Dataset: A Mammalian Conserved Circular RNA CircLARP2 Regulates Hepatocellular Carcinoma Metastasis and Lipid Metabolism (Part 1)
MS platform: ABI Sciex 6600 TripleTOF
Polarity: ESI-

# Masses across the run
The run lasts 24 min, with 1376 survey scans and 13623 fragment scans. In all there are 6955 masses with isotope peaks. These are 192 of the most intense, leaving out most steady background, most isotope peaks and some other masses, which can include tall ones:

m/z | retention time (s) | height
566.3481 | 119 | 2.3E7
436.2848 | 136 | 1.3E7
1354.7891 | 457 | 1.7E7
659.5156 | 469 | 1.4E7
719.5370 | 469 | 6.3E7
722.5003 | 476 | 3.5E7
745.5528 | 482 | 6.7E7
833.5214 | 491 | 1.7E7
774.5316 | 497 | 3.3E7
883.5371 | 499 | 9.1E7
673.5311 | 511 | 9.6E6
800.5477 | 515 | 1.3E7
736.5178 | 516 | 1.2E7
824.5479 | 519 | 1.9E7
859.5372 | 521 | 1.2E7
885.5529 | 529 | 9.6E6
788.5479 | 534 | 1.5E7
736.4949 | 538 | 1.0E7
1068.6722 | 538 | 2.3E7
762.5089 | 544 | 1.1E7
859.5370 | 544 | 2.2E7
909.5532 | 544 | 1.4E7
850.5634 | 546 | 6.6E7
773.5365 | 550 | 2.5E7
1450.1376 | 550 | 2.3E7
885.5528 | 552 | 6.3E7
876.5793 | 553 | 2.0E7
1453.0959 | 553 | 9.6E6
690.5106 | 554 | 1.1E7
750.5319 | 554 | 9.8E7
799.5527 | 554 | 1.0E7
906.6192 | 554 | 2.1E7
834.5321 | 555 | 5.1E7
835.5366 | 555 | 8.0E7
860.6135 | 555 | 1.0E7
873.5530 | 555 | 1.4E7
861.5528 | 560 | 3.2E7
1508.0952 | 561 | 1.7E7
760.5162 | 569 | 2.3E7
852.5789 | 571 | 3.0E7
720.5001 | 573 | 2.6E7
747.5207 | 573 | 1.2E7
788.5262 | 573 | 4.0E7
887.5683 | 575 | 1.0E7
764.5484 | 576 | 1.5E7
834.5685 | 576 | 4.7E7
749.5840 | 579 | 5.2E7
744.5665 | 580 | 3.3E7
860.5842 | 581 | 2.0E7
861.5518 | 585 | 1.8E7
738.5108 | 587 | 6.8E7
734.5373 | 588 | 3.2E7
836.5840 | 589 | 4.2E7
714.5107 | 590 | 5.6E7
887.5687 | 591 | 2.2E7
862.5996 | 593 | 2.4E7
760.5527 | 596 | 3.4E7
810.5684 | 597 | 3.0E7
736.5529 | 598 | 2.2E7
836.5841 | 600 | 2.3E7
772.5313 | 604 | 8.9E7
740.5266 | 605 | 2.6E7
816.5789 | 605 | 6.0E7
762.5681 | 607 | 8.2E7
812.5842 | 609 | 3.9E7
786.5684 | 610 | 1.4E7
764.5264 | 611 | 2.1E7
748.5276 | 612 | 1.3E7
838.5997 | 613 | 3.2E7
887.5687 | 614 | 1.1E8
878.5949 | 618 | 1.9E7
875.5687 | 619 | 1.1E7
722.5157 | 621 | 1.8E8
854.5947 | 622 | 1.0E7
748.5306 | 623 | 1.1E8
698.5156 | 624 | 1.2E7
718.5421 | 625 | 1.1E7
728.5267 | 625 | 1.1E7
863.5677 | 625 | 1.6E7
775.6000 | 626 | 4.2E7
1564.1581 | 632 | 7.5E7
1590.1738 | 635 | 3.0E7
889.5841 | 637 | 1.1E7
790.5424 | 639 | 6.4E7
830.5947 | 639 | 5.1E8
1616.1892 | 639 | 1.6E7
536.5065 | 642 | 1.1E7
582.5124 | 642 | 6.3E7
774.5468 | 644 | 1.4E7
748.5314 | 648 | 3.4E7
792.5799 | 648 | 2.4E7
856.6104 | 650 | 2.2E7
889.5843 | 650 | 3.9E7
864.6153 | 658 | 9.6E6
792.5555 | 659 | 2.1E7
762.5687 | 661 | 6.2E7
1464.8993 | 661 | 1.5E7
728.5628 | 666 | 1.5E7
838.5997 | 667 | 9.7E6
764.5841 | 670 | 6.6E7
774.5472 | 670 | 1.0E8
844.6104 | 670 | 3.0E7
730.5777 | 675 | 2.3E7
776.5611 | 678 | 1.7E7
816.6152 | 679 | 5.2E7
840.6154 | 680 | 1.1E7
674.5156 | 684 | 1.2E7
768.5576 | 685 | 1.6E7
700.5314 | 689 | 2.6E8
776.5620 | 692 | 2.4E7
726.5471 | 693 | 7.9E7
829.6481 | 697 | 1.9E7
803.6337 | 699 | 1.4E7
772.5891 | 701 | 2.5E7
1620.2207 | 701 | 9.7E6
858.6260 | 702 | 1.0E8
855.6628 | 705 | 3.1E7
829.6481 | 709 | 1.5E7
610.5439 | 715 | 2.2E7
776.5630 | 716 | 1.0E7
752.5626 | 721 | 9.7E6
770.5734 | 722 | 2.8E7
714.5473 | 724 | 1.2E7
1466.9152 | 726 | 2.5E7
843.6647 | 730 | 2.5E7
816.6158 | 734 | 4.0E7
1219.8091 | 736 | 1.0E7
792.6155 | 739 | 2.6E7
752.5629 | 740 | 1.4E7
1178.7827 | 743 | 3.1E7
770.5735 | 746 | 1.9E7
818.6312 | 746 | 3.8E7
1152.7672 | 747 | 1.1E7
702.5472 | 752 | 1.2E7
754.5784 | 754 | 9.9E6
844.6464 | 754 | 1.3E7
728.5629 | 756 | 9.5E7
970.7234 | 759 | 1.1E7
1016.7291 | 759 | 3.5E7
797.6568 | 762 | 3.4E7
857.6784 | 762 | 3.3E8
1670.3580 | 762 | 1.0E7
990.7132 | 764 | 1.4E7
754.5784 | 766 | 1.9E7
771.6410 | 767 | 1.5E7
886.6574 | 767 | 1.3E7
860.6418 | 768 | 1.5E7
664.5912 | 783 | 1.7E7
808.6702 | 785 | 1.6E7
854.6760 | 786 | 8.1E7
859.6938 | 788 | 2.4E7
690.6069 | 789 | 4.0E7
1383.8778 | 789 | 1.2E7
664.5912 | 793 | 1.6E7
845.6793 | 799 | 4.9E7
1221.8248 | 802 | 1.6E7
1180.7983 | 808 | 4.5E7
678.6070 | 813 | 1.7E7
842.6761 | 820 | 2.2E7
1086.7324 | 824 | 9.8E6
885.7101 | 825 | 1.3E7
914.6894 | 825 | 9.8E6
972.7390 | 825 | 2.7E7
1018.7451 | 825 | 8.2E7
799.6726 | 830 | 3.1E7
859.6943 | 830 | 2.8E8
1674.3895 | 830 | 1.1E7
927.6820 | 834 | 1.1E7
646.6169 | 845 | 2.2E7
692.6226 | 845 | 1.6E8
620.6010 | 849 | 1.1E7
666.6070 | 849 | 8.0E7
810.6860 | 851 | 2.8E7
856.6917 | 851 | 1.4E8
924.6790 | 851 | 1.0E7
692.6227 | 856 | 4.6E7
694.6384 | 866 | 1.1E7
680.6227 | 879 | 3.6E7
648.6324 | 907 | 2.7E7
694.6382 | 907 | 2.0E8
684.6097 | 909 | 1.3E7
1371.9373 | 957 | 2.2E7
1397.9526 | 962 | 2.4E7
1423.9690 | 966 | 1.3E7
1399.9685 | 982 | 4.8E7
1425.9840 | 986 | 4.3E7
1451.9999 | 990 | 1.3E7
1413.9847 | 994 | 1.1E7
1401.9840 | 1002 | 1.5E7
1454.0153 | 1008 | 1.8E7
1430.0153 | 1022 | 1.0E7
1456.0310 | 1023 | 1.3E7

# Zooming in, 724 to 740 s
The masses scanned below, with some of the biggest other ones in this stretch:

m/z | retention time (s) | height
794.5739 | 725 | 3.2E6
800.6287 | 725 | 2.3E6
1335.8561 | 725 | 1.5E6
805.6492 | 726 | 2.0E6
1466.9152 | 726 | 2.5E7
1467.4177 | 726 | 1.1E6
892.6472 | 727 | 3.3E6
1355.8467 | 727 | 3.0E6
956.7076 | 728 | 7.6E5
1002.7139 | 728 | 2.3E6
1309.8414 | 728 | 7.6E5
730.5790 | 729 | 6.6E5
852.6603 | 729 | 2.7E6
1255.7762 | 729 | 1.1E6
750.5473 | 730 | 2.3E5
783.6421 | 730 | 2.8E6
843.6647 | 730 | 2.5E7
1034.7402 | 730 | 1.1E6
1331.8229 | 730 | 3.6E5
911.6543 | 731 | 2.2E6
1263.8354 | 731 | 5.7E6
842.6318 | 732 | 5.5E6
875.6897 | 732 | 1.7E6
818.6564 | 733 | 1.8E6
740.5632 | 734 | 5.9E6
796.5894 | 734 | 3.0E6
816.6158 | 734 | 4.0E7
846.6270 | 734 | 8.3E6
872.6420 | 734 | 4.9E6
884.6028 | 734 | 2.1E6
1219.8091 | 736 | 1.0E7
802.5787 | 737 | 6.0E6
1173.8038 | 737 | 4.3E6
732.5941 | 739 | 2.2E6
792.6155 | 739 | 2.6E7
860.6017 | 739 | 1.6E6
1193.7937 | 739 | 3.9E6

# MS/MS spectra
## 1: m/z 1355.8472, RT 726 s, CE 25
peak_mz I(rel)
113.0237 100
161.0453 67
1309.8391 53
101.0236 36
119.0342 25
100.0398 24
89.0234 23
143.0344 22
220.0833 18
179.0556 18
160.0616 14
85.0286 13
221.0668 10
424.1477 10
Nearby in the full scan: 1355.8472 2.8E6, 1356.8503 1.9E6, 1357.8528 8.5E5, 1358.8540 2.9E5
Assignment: Composition C67H123N2O25-; not identified further.

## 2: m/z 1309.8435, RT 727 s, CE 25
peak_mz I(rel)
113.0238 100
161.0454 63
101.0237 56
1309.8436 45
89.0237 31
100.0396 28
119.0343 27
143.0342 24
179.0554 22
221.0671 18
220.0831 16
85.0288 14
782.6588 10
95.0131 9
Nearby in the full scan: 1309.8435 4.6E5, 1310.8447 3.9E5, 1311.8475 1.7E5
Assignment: Comes out with scan 1, whose fragments include this mass, so it may be a piece formed before the scan. Going by this scan only: Composition C66H121N2O23-; not identified further.

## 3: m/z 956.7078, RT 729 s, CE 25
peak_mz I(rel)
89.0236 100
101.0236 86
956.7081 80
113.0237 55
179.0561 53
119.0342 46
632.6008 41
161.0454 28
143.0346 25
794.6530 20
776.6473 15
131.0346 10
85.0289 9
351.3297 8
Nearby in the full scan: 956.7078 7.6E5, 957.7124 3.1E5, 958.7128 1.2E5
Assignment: Composition C53H98NO13-; not identified further.

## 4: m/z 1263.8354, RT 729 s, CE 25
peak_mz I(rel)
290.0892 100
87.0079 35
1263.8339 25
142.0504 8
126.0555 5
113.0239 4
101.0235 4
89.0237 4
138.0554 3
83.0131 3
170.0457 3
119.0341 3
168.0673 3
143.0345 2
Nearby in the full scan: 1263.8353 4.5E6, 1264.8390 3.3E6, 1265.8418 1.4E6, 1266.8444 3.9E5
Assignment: C65H119N2O21-; most likely C65H120N2O21 as [M-H]-. No structure assigned. Estimated probability 0.80. Likely class: Sphingolipids. This scan alone may not settle the call.
Annotated peaks: 113.0239: C5H5O3-; 126.0555: C6H8NO2-; 290.0892: C11H16NO8-; 1263.8339: C65H119N2O21- precursor
Possible structures for C65H120N2O21 [M-H]- (probability): 0.08 GM3 d18:1/24:0, CCCCCCCCCCCCCC=CC(O)C(COC1OC(CO)C(OC2OC(CO)C(O)C(OC3(C(=O)O)CC(O)C(NC(C)=O)C(C(O)C(O)CO)O3)C2O)C(O)C1O)NC(=O)CCCCCCCCCCCCCCCCCCCCCCC; 0.07 GM3 d20:1/22:0, CCCCCCCCCCCCCCCC=CC(O)C(COC1OC(CO)C(OC2OC(CO)C(O)C(OC3(C(=O)O)CC(O)C(NC(C)=O)C(C(O)C(O)CO)O3)C2O)C(O)C1O)NC(=O)CCCCCCCCCCCCCCCCCCCCC; 0.85 not listed

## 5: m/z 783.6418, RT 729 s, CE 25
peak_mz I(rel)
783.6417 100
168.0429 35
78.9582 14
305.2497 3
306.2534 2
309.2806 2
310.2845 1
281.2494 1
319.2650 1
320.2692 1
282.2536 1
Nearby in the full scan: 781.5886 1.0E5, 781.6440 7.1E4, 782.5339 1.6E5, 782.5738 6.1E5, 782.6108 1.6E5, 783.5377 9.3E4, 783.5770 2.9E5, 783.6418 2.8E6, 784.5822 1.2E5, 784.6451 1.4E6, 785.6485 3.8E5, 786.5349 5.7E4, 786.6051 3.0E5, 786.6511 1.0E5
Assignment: Likely the lipid SM 40:2;O2 (C45H89N2O6P, [M-H]-). Estimated probability 0.87.
Annotated peaks: 168.0429: C4H11NO4P-; 305.2497: C20H33O2-; 309.2806: C20H37O2-; 783.6417: C45H88N2O6P- precursor

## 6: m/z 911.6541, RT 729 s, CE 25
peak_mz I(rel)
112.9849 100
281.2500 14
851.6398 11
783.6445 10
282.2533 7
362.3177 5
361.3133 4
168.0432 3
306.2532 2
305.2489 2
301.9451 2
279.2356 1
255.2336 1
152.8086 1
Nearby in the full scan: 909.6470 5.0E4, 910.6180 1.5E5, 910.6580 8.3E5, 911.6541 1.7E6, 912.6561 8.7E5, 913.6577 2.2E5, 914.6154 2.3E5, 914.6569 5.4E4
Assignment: Tentative composition C48H93N2NaO10P-. This ion alone may not settle the call.

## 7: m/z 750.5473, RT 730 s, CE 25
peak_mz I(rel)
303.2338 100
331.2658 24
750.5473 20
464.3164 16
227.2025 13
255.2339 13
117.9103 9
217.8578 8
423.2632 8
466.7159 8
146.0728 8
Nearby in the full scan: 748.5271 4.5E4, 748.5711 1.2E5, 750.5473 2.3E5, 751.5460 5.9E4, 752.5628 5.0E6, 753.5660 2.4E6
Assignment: Likely the lipid PE O-38:5 (C43H78NO7P, [M-H]-). Estimated probability 0.86.
Annotated peaks: 227.2025: C14H27O2-; 255.2339: C16H31O2-; 303.2338: C20H31O2-; 331.2658: C22H35O2-; 464.3164: C23H47NO6P-; 750.5473: C43H77NO7P- precursor

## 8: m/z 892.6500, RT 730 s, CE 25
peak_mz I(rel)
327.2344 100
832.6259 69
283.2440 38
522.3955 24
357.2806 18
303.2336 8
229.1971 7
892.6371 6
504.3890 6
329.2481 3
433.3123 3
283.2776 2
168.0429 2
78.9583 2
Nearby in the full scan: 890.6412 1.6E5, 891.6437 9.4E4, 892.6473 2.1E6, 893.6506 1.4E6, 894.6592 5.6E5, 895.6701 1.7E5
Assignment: Likely the lipid PC O-42:6 (C50H90NO7P, [M+HCOO]-). Estimated probability 0.76.
Annotated peaks: 229.1971: C17H25-; 283.2440: C21H31-; 303.2336: C20H31O2-; 327.2344: C22H31O2-; 357.2806: C24H37O2-; 832.6259: C49H87NO7P-; 892.6371: C51H91NO9P- precursor

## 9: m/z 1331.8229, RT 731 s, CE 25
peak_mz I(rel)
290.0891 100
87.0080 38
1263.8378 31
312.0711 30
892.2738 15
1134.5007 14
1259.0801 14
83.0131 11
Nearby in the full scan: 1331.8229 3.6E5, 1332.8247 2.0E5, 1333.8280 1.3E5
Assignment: Elutes with scan 4, and together they fit one molecule, C65H120N2O21, as [M-H]- there and [M-H+HCOONa]- here. [M-H+HCOONa]- of C65H120N2O21; a weak lead is GM3 d20:0/22:1, CCCCCCCCC=CCCCCCCCCCCCC(=O)NC(COC1OC(CO)C(OC2OC(CO)C(O)C(OC3(C(=O)O)CC(O)C(NC(C)=O)C(C(O)C(O)CO)O3)C2O)C(O)C1O)C(O)CCCCCCCCCCCCCCCCC or something close to it. Estimated probability 0.52. Likely class: Sphingolipids. This ion alone may not settle the call.
Annotated peaks: 83.0131: C4H3O2-; 87.0080: C3H3O3-; 290.0891: C11H16NO8-; 312.0711: C11H15NNaO8-; 1263.8378: C65H119N2O21-

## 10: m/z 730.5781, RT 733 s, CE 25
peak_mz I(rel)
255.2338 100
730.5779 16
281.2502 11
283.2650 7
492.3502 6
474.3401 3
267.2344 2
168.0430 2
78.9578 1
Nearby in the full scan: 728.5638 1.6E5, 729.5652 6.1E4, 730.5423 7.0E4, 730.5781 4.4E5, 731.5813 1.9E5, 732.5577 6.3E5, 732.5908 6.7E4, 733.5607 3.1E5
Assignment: C41H81NO7P-; most likely C41H82NO7P as [M-H]-. No structure assigned. Estimated probability 0.94.
Annotated peaks: 255.2338: C16H31O2-; 281.2502: C18H33O2-; 283.2650: C18H35O2-; 730.5779: C41H81NO7P- precursor

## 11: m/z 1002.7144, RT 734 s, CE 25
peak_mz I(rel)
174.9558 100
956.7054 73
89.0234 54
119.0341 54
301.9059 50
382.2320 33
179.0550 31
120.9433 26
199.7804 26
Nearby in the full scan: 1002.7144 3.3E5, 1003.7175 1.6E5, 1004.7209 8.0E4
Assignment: Composition C54H100NO15-; not identified further. This scan alone may not settle the call.

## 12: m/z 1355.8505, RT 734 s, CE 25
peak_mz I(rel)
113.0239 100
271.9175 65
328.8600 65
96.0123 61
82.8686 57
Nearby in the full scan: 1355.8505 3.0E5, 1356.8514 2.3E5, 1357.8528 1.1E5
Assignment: Tentative composition C67H123N2O25-. This scan alone may not settle the call. Much of the strong signal is not assigned to this ion.

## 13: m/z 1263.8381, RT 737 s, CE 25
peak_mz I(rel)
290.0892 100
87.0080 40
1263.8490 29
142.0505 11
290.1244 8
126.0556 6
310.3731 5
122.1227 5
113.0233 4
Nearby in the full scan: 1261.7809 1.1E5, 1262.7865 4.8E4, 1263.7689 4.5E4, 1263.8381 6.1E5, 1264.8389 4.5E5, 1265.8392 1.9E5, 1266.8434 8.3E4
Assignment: Appears at about the same time as scan 9, and the two masses fit one molecule, C65H120N2O21, as [M-H+HCOONa]- there and [M-H]- here. That would make the ion C65H119N2O21-.
Annotated peaks: 126.0556: C6H8NO2-; 142.0505: C6H8NO3-; 290.0892: C11H16NO8-; 1263.8490: C65H119N2O21- precursor
Possible structures for C65H120N2O21 [M-H]- (probability): 0.28 GM3 d18:1/24:0, CCCCCCCCCCCCCC=CC(O)C(COC1OC(CO)C(OC2OC(CO)C(O)C(OC3(C(=O)O)CC(O)C(NC(C)=O)C(C(O)C(O)CO)O3)C2O)C(O)C1O)NC(=O)CCCCCCCCCCCCCCCCCCCCCCC; 0.10 GM3 d20:1/22:0, CCCCCCCCCCCCCCCC=CC(O)C(COC1OC(CO)C(OC2OC(CO)C(O)C(OC3(C(=O)O)CC(O)C(NC(C)=O)C(C(O)C(O)CO)O3)C2O)C(O)C1O)NC(=O)CCCCCCCCCCCCCCCCCCCCC; 0.62 not listed

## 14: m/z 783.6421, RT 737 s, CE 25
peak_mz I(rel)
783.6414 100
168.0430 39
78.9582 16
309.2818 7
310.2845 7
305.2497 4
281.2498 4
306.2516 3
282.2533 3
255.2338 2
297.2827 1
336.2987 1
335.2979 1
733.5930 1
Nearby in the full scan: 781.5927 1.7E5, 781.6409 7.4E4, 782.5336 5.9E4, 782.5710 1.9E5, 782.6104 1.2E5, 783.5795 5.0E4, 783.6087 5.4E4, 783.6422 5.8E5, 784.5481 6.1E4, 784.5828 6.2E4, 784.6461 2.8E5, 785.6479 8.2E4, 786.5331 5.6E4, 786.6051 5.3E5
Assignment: Likely the lipid SM 40:2;O2 (C45H89N2O6P, [M-H]-). Estimated probability 0.87.
Annotated peaks: 168.0430: C4H11NO4P-; 255.2338: C16H31O2-; 281.2498: C18H33O2-; 305.2497: C20H33O2-; 309.2818: C20H37O2-; 783.6414: C45H88N2O6P- precursor

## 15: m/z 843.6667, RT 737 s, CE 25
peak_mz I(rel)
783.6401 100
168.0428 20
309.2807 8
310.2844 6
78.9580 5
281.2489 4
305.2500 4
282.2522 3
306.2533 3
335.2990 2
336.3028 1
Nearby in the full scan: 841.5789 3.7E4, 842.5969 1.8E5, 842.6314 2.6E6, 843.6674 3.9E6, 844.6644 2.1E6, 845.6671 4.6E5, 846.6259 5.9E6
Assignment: Likely the lipid SM 41:2;O2 (C46H91N2O6P, [M+HCOO]-). Estimated probability 0.86.
Annotated peaks: 168.0428: C4H11NO4P-; 309.2807: C20H37O2-; 783.6401: C45H88N2O6P-

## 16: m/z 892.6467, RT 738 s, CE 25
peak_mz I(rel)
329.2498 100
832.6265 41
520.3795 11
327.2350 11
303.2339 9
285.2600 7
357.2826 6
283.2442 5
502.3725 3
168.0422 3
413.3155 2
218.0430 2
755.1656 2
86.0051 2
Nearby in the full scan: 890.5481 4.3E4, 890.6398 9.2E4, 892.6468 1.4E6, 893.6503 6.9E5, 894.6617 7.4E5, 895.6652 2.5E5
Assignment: Tentatively the lipid PC O-42:6 (C50H90NO7P, [M+HCOO]-). Estimated probability 0.57.
Annotated peaks: 283.2442: C21H31-; 285.2600: C21H33-; 303.2339: C20H31O2-; 327.2350: C22H31O2-; 329.2498: C22H33O2-; 520.3795: C27H55NO6P-; 832.6265: C49H87NO7P-

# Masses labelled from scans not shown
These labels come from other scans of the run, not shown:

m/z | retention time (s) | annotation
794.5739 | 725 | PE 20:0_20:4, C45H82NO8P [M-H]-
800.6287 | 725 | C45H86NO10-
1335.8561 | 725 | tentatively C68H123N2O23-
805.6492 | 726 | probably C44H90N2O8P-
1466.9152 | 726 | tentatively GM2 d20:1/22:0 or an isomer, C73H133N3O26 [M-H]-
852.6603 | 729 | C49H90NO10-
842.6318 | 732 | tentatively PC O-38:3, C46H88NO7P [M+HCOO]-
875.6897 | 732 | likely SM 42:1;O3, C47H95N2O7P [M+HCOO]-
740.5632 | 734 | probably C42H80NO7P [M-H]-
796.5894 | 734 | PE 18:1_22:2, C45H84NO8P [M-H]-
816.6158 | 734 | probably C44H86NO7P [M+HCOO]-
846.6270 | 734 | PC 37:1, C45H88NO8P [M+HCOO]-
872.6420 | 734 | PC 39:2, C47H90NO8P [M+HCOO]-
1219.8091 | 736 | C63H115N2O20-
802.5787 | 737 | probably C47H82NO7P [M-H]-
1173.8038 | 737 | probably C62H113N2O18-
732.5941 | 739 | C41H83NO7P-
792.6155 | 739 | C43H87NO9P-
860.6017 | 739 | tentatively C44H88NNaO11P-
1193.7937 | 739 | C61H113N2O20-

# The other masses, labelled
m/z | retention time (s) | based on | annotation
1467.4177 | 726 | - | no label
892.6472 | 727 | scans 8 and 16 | likely PC O-42:6, C50H90NO7P [M+HCOO]-
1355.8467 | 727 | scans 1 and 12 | probably C67H123N2O25-
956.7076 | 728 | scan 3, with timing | C53H98NO13-, probably an in-source fragment of the molecule that gives 1002.7139 (C54H100NO15-)
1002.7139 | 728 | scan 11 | probably C54H100NO15-
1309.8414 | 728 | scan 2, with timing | C66H121N2O23-, probably an in-source fragment of the molecule that gives 1355.8467 (C67H123N2O25-)
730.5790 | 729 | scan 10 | probably C41H82NO7P [M-H]-
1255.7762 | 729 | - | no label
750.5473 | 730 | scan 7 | likely PE O-38:5, C43H78NO7P [M-H]-
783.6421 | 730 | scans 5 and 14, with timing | likely SM 40:2;O2, C45H89N2O6P [M-H]-, though it may just be an in-source fragment of the molecule that gives 843.6647 (likely SM 41:2;O2)
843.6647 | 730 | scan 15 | likely SM 41:2;O2, C46H91N2O6P [M+HCOO]-
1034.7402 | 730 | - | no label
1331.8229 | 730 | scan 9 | tentatively GM3 d20:0/22:1 or an isomer, C65H120N2O21 [M-H+HCOONa]-
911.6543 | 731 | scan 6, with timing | probably [M+HCOO+HCOONa]- of the molecule that gives 843.6647 (likely SM 41:2;O2)
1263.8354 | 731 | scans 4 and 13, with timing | probably [M-H]- of the molecule that gives 1331.8229 (tentatively GM3 d20:0/22:1 or an isomer)
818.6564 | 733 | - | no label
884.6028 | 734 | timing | probably [M+HCOO+HCOONa]- of the molecule that gives 816.6158 (C44H86NO7P)

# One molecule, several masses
- At 730 s, 2 masses probably come from one molecule, likely SM 41:2;O2 (C46H91N2O6P): 843.6647 [M+HCOO]- and 911.6543 [M+HCOO+HCOONa]-.
- At 730 s, 2 masses probably come from one molecule, tentatively GM3 d20:0/22:1 or an isomer (C65H120N2O21): 1331.8229 [M-H+HCOONa]- and 1263.8354 [M-H]-.
- At 734 s, 2 masses probably come from one molecule, C44H86NO7P: 816.6158 [M+HCOO]- and 884.6028 [M+HCOO+HCOONa]-.